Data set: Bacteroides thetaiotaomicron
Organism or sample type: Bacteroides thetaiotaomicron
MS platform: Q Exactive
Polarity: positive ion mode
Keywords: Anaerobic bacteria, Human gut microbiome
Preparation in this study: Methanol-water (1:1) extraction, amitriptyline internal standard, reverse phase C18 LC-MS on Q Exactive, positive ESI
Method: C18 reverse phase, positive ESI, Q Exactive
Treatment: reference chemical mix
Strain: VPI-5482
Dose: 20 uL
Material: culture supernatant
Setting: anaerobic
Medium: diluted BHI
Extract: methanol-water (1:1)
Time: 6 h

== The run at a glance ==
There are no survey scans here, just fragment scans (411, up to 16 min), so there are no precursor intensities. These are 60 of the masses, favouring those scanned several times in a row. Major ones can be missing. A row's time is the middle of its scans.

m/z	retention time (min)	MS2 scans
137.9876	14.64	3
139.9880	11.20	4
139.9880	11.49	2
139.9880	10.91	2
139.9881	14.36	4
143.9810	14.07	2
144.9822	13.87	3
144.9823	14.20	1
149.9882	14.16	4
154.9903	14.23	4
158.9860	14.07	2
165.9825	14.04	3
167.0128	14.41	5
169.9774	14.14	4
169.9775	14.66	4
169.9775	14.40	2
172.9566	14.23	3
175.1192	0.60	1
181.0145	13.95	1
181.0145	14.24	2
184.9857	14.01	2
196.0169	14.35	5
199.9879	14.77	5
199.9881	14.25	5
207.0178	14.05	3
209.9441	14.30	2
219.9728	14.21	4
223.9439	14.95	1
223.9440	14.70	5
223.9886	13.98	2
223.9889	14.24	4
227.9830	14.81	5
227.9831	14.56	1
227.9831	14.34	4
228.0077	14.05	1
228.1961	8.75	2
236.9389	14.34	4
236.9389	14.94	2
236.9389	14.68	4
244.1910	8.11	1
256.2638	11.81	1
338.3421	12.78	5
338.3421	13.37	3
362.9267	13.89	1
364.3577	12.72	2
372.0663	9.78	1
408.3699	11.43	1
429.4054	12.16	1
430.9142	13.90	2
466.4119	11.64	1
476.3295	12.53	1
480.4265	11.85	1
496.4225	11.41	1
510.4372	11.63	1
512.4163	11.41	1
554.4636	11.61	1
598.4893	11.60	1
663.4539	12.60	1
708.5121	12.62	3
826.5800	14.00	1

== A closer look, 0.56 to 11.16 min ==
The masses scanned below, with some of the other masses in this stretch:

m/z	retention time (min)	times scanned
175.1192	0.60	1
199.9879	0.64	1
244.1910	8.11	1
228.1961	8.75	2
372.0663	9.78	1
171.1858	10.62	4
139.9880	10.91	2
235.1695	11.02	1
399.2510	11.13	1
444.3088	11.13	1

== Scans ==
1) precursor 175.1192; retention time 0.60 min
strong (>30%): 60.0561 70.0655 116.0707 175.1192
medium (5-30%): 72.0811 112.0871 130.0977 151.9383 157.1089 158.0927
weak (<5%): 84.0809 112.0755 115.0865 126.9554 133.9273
Neutral formula C6H14N4O2 ([M+H]+); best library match Arginine, SMILES N=C(N)NCCCC(N)C(=O)O. A positional isomer or stereoisomer could give the same spectrum.
Annotated peaks: 175.1192 C6H15N4O2+ precursor | 158.0927 C6H12N3O2+ (NH3 lost) | 157.1089 C6H13N4O+ (H2O lost) | 130.0977 C5H12N3O+ (CH3NO lost) | 116.0707 C5H10NO2+ (piece *CCCC(N)C(=O)O) | 115.0865 C5H11N2O+ (CH4N2O lost) | 112.0871 C5H10N3+ (CH5NO2 lost) | 72.0811 C4H10N+ | 70.0655 C4H8N+

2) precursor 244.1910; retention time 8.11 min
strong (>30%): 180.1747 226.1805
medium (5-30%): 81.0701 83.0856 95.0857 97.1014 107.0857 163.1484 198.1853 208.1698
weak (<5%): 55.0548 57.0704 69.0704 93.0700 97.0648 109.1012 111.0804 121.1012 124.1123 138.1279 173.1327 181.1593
Ion C13H26NO3+, likely [M+H]+ of C13H25NO3; structure open. (p = 0.99). Class: Fatty Acyls.
Possible structures for C13H25NO3 [M+H]+ (probability): 13-amino-13-oxotridecanoic acid, NC(=O)CCCCCCCCCCCC(=O)O (in silico): 0.21 | none of these: 0.79
Annotated peaks: 226.1805 C13H24NO2+ (H2O lost) | 208.1698 C13H22NO+ (2 H2O lost) | 198.1853 C12H24NO+ (CH2O2 lost) | 181.1593 C12H21O+ (CH5NO2 lost) | 180.1747 C12H22N+ (CH2O2 + H2O lost) | 163.1484 C12H19+ | 121.1012 C9H13+ | 107.0857 C8H11+ | 97.1014 C7H13+ | 95.0857 C7H11+ | 83.0856 C6H11+ | 81.0701 C6H9+

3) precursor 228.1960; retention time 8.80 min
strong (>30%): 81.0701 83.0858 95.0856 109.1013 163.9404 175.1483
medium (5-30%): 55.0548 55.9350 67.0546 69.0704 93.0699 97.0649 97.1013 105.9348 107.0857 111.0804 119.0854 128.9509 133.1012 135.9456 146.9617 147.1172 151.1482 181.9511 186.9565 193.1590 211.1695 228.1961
The ion is C13H26NO2+. (p = 1.00).
Annotated peaks: 228.1961 C13H26NO2+ precursor | 211.1695 C13H23O2+ (NH3 lost) | 193.1590 C13H21O+ (H2O + NH3 lost) | 175.1483 C13H19+ (2 H2O + NH3 lost) | 151.1482 C11H19+ (C2H7NO2 lost) | 147.1172 C11H15+ | 133.1012 C10H13+ | 119.0854 C9H11+ | 111.0804 C7H11O+ | 109.1013 C8H13+ | 107.0857 C8H11+ | 97.1013 C7H13+ | 97.0649 C6H9O+ | 95.0856 C7H11+ | 93.0699 C7H9+ | 83.0858 C6H11+ | 81.0701 C6H9+ | 69.0704 C5H9+ | 67.0546 C5H7+ | 55.0548 C4H7+

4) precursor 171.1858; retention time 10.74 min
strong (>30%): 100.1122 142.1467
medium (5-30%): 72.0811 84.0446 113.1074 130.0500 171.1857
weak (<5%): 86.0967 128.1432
Ion C10H23N2+, likely [M+H]+ of C10H22N2; structure open. (p = 0.81).
Annotated peaks: 171.1857 C10H23N2+ precursor | 113.1074 C6H13N2+ (C4H10 lost) | 100.1122 C6H14N+ (C4H9N lost) | 86.0967 C5H12N+ (C5H11N lost) | 72.0811 C4H10N+ (C6H13N lost)

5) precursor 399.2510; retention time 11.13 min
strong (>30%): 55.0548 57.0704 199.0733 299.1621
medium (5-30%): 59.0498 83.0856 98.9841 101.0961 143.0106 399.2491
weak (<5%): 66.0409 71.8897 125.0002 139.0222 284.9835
[M+H]+ of C18H39O7P: Tri(butoxyethyl)phosphate, CCCCOCCOP(=O)(OCCOCCCC)OCCOCCCC. (p = 0.97).
Possible structures for C18H39O7P [M+H]+ (probability): Tri(butoxyethyl)phosphate, CCCCOCCOP(=O)(OCCOCCCC)OCCOCCCC: 0.97 | none of these: 0.03
Annotated peaks: 399.2491 C18H40O7P+ precursor | 299.1621 C12H28O6P+ (piece *OP(=O)(OCCOCCCC)OCCOCCCC) | 199.0733 C6H16O5P+ | 143.0106 C2H8O5P+ | 101.0961 C6H13O+ (piece *CCOCCCC) | 98.9841 H4O4P+ | 83.0856 C6H11+ | 59.0498 C3H7O+ | 57.0704 C4H9+ (piece *CCCC) | 55.0548 C4H7+

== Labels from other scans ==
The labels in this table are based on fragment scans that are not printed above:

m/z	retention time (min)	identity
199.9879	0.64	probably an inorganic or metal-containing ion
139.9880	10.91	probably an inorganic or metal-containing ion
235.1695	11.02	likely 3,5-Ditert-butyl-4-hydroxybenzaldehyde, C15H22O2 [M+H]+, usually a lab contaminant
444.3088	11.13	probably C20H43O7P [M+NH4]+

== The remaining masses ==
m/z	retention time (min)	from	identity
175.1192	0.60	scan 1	putatively Arginine, C6H14N4O2 [M+H]+
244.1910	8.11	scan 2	probably C13H25NO3 [M+H]+
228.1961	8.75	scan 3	C13H26NO2+
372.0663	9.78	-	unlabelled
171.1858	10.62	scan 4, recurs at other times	probably C10H22N2 [M+H]+ (perhaps background, or a peak's tail)
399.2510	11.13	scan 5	Tri(butoxyethyl)phosphate, C18H39O7P [M+H]+, usually a lab contaminant